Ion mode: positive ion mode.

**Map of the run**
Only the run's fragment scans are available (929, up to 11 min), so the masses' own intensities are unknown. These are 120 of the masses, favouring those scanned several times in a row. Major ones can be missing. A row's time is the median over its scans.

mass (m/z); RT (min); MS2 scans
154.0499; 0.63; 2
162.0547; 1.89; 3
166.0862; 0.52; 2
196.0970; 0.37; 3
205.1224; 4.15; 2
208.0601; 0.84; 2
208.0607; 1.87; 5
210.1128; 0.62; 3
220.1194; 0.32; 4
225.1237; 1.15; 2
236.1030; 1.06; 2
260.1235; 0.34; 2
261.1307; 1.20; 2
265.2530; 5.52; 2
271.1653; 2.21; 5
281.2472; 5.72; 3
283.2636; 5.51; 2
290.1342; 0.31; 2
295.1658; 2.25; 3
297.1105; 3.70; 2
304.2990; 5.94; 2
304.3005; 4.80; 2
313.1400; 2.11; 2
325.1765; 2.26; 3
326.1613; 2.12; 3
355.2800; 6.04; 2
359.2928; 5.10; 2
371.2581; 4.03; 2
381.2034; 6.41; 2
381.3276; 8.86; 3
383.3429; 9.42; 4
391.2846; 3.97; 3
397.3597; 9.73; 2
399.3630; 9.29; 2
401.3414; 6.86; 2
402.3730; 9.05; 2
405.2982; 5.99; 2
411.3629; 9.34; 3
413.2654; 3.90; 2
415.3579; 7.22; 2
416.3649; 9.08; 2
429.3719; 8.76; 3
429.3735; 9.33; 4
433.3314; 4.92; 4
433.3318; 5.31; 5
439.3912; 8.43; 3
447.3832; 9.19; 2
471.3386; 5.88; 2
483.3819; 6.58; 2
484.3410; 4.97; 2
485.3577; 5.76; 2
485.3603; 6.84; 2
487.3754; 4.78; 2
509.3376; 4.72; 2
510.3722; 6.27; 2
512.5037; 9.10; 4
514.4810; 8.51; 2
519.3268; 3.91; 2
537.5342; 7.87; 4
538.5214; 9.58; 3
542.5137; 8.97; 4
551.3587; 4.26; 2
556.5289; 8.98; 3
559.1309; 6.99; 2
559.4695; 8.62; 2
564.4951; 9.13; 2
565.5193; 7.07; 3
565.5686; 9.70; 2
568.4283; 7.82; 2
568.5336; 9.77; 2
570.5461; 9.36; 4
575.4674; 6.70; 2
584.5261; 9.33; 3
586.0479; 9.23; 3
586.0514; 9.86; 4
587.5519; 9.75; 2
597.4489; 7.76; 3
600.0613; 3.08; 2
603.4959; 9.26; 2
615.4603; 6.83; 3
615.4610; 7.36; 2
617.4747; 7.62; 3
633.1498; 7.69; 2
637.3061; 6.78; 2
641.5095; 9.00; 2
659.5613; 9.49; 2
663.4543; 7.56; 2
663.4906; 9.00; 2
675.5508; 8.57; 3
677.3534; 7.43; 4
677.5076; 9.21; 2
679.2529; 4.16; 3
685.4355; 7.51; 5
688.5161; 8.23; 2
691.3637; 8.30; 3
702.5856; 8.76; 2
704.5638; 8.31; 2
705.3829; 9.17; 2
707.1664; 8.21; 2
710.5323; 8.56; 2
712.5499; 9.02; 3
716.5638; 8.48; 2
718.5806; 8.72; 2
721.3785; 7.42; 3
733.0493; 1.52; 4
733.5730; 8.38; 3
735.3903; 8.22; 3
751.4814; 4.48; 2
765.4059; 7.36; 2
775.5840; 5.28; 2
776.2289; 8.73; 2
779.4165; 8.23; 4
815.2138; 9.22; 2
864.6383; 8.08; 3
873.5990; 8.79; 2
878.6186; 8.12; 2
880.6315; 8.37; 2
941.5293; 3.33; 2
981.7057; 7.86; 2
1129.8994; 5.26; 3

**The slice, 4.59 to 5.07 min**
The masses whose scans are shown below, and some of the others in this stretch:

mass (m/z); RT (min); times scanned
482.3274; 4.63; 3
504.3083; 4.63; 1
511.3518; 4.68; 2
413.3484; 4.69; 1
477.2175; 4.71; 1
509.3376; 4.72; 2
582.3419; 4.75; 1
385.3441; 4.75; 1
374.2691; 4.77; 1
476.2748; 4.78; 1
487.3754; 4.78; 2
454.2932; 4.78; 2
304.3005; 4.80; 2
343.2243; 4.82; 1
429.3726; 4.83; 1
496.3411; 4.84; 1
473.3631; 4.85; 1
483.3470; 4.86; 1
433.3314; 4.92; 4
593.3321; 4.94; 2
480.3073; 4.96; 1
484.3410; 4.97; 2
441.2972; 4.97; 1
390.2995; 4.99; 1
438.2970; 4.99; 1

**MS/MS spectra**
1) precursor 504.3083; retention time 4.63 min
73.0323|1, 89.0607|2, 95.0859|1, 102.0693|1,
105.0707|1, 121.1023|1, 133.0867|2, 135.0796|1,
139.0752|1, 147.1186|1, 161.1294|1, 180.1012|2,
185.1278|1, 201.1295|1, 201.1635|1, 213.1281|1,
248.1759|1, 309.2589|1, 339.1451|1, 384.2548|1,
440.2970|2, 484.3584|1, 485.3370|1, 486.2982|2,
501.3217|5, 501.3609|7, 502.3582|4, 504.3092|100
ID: Best ion formula, uncertain: C30H43NNaO4+. Another ion of the same compound would help confirm this.

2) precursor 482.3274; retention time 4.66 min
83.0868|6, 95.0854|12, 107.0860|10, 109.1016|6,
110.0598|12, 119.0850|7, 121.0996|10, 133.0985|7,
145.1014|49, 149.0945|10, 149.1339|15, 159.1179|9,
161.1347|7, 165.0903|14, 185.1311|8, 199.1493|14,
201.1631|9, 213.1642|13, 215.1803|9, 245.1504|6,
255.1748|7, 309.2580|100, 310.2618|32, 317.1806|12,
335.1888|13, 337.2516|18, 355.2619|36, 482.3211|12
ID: Likely formula C30H43NO4 ([M+H]+, ion C30H44NO4+). Class: Steroids and steroid derivatives.
Structure candidates for C30H43NO4 [M+H]+, most likely first: CC(CCC(=O)Nc1ccccc1O)C1CCC2C3CCC4CC(O)CCC4(C)C3CC(=O)C12C (in silico) (0.07) | CC(CCC(=O)Nc1ccc(O)cc1)C1CCC2C3CCC4CC(O)CCC4(C)C3CC(=O)C12C (in silico) (0.06) | other (0.87)
Peak formulas, by exact mass: 482.3211 = C30H44NO4+ (precursor) | 355.2619 = C24H35O2+ | 337.2516 = C24H33O+ | 309.2580 = C23H33+ | 255.1748 = C18H23O+ | 215.1803 = C16H23+ | 213.1642 = C16H21+ | 201.1631 = C15H21+ | 199.1493 = C15H19+ | 185.1311 = C14H17+ | 165.0903 = C10H13O2+ | 159.1179 = C12H15+ | 149.1339 = C11H17+ | 145.1014 = C11H13+ | 119.0850 = C9H11+ | 110.0598 = C6H8NO+ | 109.1016 = C8H13+ | 107.0860 = C8H11+ | 95.0854 = C7H11+ | 83.0868 = C6H11+

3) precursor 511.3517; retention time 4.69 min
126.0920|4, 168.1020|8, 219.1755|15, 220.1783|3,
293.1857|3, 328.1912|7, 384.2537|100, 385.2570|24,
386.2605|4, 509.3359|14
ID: Tentative formulas, best first: C24H52N2O7P+ 0.14.

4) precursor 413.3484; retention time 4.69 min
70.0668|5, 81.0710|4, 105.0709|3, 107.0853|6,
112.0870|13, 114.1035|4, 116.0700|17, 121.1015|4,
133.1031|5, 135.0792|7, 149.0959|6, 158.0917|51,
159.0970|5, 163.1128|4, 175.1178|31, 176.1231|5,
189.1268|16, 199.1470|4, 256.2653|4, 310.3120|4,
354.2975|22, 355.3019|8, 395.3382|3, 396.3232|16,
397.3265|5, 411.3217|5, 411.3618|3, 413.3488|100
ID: Tentative: C16:0 N-Acyl Arginine (C22H44N4O3, [M+H]+), CCCCCCCCCCCCCCCC(=O)NC(CCCN=C(N)N)C(=O)O, or a close isomer. Chain isomers are possible.
Peak formulas, by exact mass: 413.3488 = C22H45N4O3+ (precursor) | 396.3232 = C22H42N3O3+ (NH3 lost) | 395.3382 = C22H43N4O2+ (H2O lost) | 354.2975 = C21H40NO3+ (CH5N3 lost) | 310.3120 = C20H40NO+ | 256.2653 = C16H34NO+ | 175.1178 = C6H15N4O2+ | 158.0917 = C6H12N3O2+ | 116.0700 = C5H10NO2+ | 114.1035 = C5H12N3+ | 112.0870 = C5H10N3+ | 81.0710 = C6H9+

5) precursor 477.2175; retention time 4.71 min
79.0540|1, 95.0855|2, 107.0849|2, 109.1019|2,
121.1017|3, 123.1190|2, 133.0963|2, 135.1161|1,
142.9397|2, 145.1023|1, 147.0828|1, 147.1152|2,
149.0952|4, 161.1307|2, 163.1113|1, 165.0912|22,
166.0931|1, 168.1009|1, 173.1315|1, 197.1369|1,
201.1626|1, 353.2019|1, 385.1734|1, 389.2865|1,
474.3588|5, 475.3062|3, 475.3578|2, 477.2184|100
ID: By mass alone: 145.1023 C11H13+, 133.0963 C5H13N2O2+, 121.1017 C9H13+, 109.1019 C8H13+, 95.0855 C7H11+, 79.0540 C6H7+.

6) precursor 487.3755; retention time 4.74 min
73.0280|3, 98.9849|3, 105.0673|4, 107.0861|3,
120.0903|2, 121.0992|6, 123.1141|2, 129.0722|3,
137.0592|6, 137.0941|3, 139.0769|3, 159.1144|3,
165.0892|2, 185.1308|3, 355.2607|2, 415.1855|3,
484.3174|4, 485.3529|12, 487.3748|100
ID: By mass alone: 107.0861 C8H11+, 73.0280 C3H5O2+.

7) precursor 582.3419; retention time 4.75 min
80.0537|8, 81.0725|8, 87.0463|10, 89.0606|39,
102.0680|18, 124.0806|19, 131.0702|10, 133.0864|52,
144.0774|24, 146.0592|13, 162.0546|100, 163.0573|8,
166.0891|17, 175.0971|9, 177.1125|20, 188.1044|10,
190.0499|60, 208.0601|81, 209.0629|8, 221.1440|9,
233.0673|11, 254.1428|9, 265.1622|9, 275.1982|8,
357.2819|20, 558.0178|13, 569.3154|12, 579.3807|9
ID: By mass alone: 89.0606 C4H9O2+. Tentative formulas, best first: C34H48NO7+ 0.22.

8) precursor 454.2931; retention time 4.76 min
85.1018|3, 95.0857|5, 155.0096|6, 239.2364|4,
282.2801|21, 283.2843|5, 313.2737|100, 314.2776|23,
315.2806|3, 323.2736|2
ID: Lipid: LPE 16:0 (C21H44NO7P, [M+H]+).
Peak formulas, by exact mass: 313.2737 = C19H37O3+ | 282.2801 = C18H36NO+ | 155.0096 = C3H8O5P+ | 95.0857 = C7H11+

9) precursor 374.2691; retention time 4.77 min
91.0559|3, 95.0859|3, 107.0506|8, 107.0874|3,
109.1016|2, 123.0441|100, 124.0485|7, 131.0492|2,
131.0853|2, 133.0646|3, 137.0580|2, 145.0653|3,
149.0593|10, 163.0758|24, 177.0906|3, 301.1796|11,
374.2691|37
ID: Composition C23H36NO3+; not identified further.
Peak formulas, by exact mass: 374.2691 = C23H36NO3+ (precursor) | 301.1796 = C19H25O3+ (C4H11N lost) | 163.0758 = C10H11O2+ | 149.0593 = C9H9O2+ | 123.0441 = C7H7O2+ | 107.0506 = C7H7O+

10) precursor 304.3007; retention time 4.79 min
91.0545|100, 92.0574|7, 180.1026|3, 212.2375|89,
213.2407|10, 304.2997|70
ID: [M]+ of C21H38N: Benzododecinium, CCCCCCCCCCCC[N+](C)(C)Cc1ccccc1, or an isomer much like it. Class: Benzene and substituted derivatives.
Peak formulas, by exact mass: 304.2997 = C21H38N+ (precursor) | 212.2375 = C14H30N+ (C7H8 lost) | 91.0545 = C7H7+

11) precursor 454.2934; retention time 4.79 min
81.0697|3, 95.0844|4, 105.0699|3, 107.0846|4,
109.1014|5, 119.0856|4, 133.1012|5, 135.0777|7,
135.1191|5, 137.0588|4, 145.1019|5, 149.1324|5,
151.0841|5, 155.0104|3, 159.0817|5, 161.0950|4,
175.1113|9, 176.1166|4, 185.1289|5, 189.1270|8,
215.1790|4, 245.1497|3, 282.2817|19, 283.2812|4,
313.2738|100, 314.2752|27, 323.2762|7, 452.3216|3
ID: Lipid: LPE 16:0 (C21H44NO7P, [M+H]+).
Peak formulas, by exact mass: 313.2738 = C19H37O3+ | 282.2817 = C18H36NO+ | 189.1270 = C13H17O+ | 175.1113 = C12H15O+ | 159.0817 = C11H11O+ | 149.1324 = C11H17+ | 145.1019 = C11H13+ | 133.1012 = C10H13+ | 119.0856 = C9H11+ | 109.1014 = C8H13+ | 95.0844 = C7H11+

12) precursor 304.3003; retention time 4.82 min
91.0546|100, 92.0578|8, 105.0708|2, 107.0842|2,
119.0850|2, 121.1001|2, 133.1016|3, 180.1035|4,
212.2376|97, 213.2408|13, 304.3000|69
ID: [M]+ of C21H38N: Benzododecinium, CCCCCCCCCCCC[N+](C)(C)Cc1ccccc1, or an isomer much like it. Class: Benzene and substituted derivatives.
Peak formulas, by exact mass: 304.3000 = C21H38N+ (precursor) | 212.2376 = C14H30N+ (C7H8 lost) | 91.0546 = C7H7+

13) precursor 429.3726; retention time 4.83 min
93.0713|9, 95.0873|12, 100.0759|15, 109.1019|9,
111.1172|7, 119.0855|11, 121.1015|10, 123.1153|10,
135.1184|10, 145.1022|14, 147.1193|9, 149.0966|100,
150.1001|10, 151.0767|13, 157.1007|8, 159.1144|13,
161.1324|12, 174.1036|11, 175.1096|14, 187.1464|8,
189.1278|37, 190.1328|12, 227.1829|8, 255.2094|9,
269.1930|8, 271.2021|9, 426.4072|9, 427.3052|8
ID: Composition C29H49O2+; not identified further.
Peak formulas, by exact mass: 255.2094 = C19H27+ | 189.1278 = C13H17O+ | 161.1324 = C12H17+ | 157.1007 = C12H13+ | 151.0767 = C9H11O2+ | 149.0966 = C10H13O+ | 145.1022 = C11H13+ | 121.1015 = C9H13+ | 119.0855 = C9H11+ | 111.1172 = C8H15+ | 109.1019 = C8H13+ | 93.0713 = C7H9+

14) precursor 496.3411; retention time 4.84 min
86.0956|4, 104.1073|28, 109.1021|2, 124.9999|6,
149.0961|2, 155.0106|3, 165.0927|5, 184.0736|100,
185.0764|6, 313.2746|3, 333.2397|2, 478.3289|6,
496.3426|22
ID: lysophosphatidylcholine; LPC 16:0; C24H50NO7P; [M+H]+.
Peak formulas, by exact mass: 496.3426 = C24H51NO7P+ (precursor) | 478.3289 = C24H49NO6P+ (H2O lost) | 184.0736 = C5H15NO4P+ | 124.9999 = C2H6O4P+ | 104.1073 = C5H14NO+ | 86.0956 = C5H12N+

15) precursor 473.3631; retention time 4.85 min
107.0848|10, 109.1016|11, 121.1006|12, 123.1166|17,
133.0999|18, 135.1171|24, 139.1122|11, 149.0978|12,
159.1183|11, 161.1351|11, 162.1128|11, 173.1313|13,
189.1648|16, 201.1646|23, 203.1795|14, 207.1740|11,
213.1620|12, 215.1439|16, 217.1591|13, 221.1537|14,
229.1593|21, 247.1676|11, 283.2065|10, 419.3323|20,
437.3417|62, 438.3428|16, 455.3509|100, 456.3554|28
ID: Composition C30H49O4+; not identified further.
Peak formulas, by exact mass: 455.3509 = C30H47O3+ (H2O lost) | 437.3417 = C30H45O2+ (2 H2O lost) | 419.3323 = C30H43O+ (3 H2O lost) | 283.2065 = C20H27O+ | 247.1676 = C16H23O2+ | 229.1593 = C16H21O+ | 221.1537 = C14H21O2+ | 217.1591 = C15H21O+ | 215.1439 = C15H19O+ | 213.1620 = C16H21+ | 207.1740 = C14H23O+ | 203.1795 = C15H23+ | 201.1646 = C15H21+ | 189.1648 = C14H21+ | 173.1313 = C13H17+ | 139.1122 = C9H15O+ | 135.1171 = C10H15+ | 133.0999 = C10H13+ | 123.1166 = C9H15+ | 121.1006 = C9H13+ | 109.1016 = C8H13+ | 107.0848 = C8H11+

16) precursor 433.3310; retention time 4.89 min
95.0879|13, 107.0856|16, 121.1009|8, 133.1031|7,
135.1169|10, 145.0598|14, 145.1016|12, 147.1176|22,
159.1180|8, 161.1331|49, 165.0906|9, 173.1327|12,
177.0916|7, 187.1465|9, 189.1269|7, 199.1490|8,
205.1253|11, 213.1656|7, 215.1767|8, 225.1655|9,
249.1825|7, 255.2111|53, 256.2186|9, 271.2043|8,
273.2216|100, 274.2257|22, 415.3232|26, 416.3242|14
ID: Likely formula C27H44O4 ([M+H]+, ion C27H45O4+).
Peak formulas, by exact mass: 415.3232 = C27H43O3+ (H2O lost) | 273.2216 = C19H29O+ | 271.2043 = C19H27O+ | 255.2111 = C19H27+ | 225.1655 = C17H21+ | 213.1656 = C16H21+ | 199.1490 = C15H19+ | 189.1269 = C13H17O+ | 177.0916 = C11H13O2+ | 173.1327 = C13H17+ | 165.0906 = C10H13O2+ | 161.1331 = C12H17+ | 159.1180 = C12H15+ | 147.1176 = C11H15+ | 145.1016 = C11H13+ | 135.1169 = C10H15+ | 121.1009 = C9H13+ | 107.0856 = C8H11+

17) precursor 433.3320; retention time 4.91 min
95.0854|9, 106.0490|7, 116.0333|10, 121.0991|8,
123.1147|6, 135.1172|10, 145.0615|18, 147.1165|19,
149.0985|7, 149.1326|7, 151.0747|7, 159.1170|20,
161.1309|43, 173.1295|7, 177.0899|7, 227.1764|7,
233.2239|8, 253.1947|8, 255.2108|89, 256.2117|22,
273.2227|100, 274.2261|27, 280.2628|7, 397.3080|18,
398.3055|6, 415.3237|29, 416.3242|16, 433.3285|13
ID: Likely formula C27H44O4 ([M+H]+, ion C27H45O4+).
Peak formulas, by exact mass: 433.3285 = C27H45O4+ (precursor) | 415.3237 = C27H43O3+ (H2O lost) | 397.3080 = C27H41O2+ (2 H2O lost) | 273.2227 = C19H29O+ | 255.2108 = C19H27+ | 177.0899 = C11H13O2+ | 159.1170 = C12H15+ | 151.0747 = C9H11O2+ | 149.1326 = C11H17+ | 147.1165 = C11H15+ | 135.1172 = C10H15+ | 95.0854 = C7H11+

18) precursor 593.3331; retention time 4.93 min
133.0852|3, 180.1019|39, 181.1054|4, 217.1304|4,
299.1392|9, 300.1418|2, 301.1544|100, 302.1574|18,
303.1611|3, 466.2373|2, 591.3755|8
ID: Likely formula C33H44N4O6 ([M+H]+, ion C33H45N4O6+). Class: Tetrapyrroles and derivatives.
Structure candidates for C33H44N4O6 [M+H]+, most likely first: Urobilinogen, CCC1=C(C)C(Cc2[nH]c(Cc3[nH]c(CC4NC(=O)C(C)=C4CC)c(C)c3CCC(=O)O)c(CCC(=O)O)c2C)NC1=O (0.45) | other (0.55)
Peak formulas, by exact mass: 301.1544 = C17H21N2O3+ | 299.1392 = C17H19N2O3+ | 217.1304 = C8H17N4O3+ | 180.1019 = C10H14NO2+

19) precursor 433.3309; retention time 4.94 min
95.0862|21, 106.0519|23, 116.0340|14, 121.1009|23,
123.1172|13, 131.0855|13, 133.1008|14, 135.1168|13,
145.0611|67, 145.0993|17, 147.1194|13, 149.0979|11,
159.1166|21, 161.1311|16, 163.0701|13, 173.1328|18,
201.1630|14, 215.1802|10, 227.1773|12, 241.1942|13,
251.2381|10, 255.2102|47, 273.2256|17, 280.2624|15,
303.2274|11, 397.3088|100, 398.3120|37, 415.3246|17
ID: [M+H-H2O]+ of C27H46O5; probably trihydroxycholestanoic acid, CC(CCCC(C)C1CCC2C3C(O)CC4CC(O)CCC4(C)C3CC(O)C12C)C(=O)O or a near isomer. Class: Steroids and steroid derivatives.
Structure candidates, most likely first: trihydroxycholestanoic acid, CC(CCCC(C)C1CCC2C3C(O)CC4CC(O)CCC4(C)C3CC(O)C12C)C(=O)O as [M+H-H2O]+ (0.13) | 3beta,7alpha-Dihydroxy-5-cholestenoate, CC(CCCC(C)C1CCC2C3C(O)C=C4CC(O)CCC4(C)C3CCC12C)C(=O)O as [M+H]+ (0.04) | 3beta,4beta-dihydroxycholest-5-en-26-oate, CC(CCCC(C)C1CCC2C3CC=C4C(O)C(O)CCC4(C)C3CCC12C)C(=O)O as [M+H]+ (0.04) | other (0.79)
Peak formulas, by exact mass: 397.3088 = C27H41O2+ (2 H2O lost) | 255.2102 = C19H27+ | 251.2381 = C17H31O+ | 241.1942 = C18H25+ | 215.1802 = C16H23+ | 201.1630 = C15H21+ | 173.1328 = C13H17+ | 159.1166 = C12H15+ | 135.1168 = C10H15+ | 133.1008 = C10H13+ | 131.0855 = C10H11+ | 123.1172 = C9H15+ | 121.1009 = C9H13+ | 95.0862 = C7H11+

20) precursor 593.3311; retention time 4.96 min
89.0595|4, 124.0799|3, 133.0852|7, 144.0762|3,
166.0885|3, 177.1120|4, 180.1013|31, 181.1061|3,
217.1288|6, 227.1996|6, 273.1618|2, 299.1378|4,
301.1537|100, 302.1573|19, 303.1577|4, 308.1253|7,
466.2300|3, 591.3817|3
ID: Likely formula C33H44N4O6 ([M+H]+, ion C33H45N4O6+). Class: Tetrapyrroles and derivatives.
Structure candidates for C33H44N4O6 [M+H]+, most likely first: Urobilinogen, CCC1=C(C)C(Cc2[nH]c(Cc3[nH]c(CC4NC(=O)C(C)=C4CC)c(C)c3CCC(=O)O)c(CCC(=O)O)c2C)NC1=O (0.45) | other (0.55)
Peak formulas, by exact mass: 308.1253 = C14H18N3O5+ | 301.1537 = C17H21N2O3+ | 227.1996 = C14H27O2+ | 217.1288 = C8H17N4O3+ | 180.1013 = C10H14NO2+

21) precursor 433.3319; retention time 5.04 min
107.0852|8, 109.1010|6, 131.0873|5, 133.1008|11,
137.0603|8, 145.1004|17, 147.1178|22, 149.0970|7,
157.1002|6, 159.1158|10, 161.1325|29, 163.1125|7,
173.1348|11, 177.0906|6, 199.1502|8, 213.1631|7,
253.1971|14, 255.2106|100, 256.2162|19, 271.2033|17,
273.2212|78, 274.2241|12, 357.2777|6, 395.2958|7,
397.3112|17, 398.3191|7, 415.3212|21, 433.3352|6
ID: Likely formula C27H44O4 ([M+H]+, ion C27H45O4+).
Peak formulas, by exact mass: 433.3352 = C27H45O4+ (precursor) | 415.3212 = C27H43O3+ (H2O lost) | 397.3112 = C27H41O2+ (2 H2O lost) | 357.2777 = C24H37O2+ (C3H8O2 lost) | 273.2212 = C19H29O+ | 255.2106 = C19H27+ | 213.1631 = C16H21+ | 177.0906 = C11H13O2+ | 163.1125 = C11H15O+ | 161.1325 = C12H17+ | 159.1158 = C12H15+ | 157.1002 = C12H13+ | 149.0970 = C10H13O+ | 147.1178 = C11H15+ | 145.1004 = C11H13+ | 137.0603 = C8H9O2+ | 133.1008 = C10H13+ | 109.1010 = C8H13+ | 107.0852 = C8H11+

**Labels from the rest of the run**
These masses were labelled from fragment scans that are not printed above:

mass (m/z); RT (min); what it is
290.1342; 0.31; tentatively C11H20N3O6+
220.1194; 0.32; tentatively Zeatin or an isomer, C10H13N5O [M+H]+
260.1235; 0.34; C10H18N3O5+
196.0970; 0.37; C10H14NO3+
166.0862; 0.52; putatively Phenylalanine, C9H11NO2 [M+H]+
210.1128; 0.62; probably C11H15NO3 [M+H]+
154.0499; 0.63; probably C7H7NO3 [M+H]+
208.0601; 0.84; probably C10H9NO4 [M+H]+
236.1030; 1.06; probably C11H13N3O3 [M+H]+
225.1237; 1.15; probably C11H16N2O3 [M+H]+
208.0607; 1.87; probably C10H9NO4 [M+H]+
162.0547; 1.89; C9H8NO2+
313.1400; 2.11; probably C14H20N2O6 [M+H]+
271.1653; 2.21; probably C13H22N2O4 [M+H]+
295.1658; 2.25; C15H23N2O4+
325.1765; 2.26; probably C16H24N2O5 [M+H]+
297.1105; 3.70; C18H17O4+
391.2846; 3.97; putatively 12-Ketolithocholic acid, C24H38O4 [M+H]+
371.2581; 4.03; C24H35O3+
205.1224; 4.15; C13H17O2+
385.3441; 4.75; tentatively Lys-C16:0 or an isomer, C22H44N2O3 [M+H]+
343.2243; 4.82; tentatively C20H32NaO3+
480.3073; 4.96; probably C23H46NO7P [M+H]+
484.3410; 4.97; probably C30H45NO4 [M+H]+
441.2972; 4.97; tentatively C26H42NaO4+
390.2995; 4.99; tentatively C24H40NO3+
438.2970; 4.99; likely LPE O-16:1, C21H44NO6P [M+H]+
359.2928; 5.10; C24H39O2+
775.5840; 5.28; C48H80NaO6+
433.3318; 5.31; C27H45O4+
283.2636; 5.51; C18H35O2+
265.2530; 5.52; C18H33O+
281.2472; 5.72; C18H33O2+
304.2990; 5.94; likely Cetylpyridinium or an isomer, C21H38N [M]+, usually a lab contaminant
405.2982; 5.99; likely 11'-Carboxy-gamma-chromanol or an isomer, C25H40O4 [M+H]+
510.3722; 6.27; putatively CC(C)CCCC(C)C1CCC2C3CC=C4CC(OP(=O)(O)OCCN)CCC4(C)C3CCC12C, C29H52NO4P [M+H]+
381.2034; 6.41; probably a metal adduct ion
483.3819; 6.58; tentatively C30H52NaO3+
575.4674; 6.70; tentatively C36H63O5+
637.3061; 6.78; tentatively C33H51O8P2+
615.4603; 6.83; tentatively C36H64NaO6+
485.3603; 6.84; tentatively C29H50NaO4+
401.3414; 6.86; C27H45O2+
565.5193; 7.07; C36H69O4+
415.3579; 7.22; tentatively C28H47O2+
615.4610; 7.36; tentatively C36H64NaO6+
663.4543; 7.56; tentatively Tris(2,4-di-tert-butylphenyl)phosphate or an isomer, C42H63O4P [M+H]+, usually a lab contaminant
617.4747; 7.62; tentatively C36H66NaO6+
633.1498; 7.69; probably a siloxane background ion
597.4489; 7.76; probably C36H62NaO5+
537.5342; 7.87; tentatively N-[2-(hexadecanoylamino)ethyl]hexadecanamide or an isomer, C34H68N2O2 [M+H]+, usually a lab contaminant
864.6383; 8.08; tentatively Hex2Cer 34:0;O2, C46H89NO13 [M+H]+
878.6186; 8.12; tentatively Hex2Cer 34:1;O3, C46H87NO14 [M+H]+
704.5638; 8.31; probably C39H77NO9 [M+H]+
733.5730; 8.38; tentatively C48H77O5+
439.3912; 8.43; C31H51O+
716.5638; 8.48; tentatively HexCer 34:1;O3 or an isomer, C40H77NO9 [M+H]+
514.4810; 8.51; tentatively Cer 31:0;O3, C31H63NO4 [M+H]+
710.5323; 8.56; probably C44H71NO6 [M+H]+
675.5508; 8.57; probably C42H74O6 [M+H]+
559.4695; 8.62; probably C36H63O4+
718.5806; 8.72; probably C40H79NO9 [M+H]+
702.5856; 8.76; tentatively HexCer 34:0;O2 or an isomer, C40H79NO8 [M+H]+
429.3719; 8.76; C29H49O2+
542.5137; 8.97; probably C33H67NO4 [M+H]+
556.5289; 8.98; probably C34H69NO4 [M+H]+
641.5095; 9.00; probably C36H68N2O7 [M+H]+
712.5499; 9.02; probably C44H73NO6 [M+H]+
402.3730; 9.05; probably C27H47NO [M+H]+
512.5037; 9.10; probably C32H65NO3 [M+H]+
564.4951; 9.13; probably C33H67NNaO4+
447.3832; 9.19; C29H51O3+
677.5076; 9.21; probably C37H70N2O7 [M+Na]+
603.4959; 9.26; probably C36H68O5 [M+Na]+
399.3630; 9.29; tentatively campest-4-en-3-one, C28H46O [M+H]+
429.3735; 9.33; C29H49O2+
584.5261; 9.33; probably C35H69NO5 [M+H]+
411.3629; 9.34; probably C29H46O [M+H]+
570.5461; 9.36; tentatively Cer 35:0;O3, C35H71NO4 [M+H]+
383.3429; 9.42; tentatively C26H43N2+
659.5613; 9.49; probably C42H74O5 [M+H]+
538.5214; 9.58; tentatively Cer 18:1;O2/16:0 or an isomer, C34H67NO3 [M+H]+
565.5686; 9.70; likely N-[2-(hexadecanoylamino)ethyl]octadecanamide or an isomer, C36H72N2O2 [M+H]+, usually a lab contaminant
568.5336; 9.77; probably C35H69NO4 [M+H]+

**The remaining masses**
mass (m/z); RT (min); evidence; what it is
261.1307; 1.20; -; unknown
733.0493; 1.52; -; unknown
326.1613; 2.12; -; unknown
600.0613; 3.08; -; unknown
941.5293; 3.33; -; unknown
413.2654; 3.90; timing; probably [M+Na]+ of the molecule that gives 391.2846 (putatively 12-Ketolithocholic acid)
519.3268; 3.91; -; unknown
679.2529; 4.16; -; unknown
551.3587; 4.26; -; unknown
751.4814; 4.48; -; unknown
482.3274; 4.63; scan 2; probably C30H43NO4 [M+H]+
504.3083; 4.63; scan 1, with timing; probably [M+Na]+ of the molecule that gives 482.3274 (C30H43NO4)
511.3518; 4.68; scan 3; unknown
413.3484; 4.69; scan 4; tentatively C16:0 N-Acyl Arginine or an isomer, C22H44N4O3 [M+H]+
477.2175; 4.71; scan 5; unknown
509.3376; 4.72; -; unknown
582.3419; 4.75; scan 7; unknown
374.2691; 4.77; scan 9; C23H36NO3+
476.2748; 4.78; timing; probably [M+Na]+ of the molecule that gives 454.2932 (LPE 16:0)
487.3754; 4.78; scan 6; unknown
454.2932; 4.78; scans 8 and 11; LPE 16:0, C21H44NO7P [M+H]+
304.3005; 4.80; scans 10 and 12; Benzododecinium or an isomer, C21H38N [M]+, usually a lab contaminant
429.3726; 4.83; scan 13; C29H49O2+
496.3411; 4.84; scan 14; LPC 16:0, C24H50NO7P [M+H]+
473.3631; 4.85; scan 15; C30H49O4+
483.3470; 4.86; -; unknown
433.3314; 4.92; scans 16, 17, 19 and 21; likely trihydroxycholestanoic acid or an isomer, C27H46O5 [M+H-H2O]+
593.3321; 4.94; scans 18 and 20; probably C33H44N4O6 [M+H]+
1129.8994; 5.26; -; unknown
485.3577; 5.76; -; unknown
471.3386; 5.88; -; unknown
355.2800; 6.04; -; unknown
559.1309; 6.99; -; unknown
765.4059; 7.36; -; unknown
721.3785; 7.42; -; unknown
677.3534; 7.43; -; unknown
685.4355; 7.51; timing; probably [M+Na]+ of the molecule that gives 663.4543 (tentatively Tris(2,4-di-tert-butylphenyl)phosphate or an isomer), usually a lab contaminant
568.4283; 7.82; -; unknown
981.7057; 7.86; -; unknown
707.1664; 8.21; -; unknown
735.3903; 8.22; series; probably an ethoxylated polymer, one of a series with steps of C2H4O
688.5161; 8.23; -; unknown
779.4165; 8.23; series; probably an ethoxylated polymer, one of a series with steps of C2H4O
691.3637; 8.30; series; probably an ethoxylated polymer, one of a series with steps of C2H4O
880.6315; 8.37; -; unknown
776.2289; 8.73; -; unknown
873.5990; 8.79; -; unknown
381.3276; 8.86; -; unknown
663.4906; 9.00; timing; probably [M+Na]+ of the molecule that gives 641.5095 (C36H68N2O7)
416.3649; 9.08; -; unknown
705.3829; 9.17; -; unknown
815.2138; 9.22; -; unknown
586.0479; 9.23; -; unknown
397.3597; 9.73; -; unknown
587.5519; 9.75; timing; probably [M+Na]+ of the molecule that gives 565.5686 (likely N-[2-(hexadecanoylamino)ethyl]octadecanamide or an isomer), usually a lab contaminant
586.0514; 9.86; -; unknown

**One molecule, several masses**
- At 3.97 min, 2 masses probably come from one molecule, putatively 12-Ketolithocholic acid (C24H38O4): 391.2846 [M+H]+ and 413.2654 [M+Na]+.
- At 4.63 min, 2 masses probably come from one molecule, C30H43NO4: 482.3274 [M+H]+ and 504.3083 [M+Na]+.
- At 4.78 min, 2 masses probably come from one molecule, LPE 16:0 (C21H44NO7P): 454.2932 [M+H]+ and 476.2748 [M+Na]+.
- At 7.56 min, 2 masses probably come from one molecule, tentatively Tris(2,4-di-tert-butylphenyl)phosphate or an isomer (C42H63O4P), usually a lab contaminant: 663.4543 [M+H]+ and 685.4355 [M+Na]+.
- At 9.00 min, 2 masses probably come from one molecule, C36H68N2O7: 641.5095 [M+H]+ and 663.4906 [M+Na]+.
- At 9.70 min, 2 masses probably come from one molecule, likely N-[2-(hexadecanoylamino)ethyl]octadecanamide or an isomer (C36H72N2O2), usually a lab contaminant: 565.5686 [M+H]+ and 587.5519 [M+Na]+.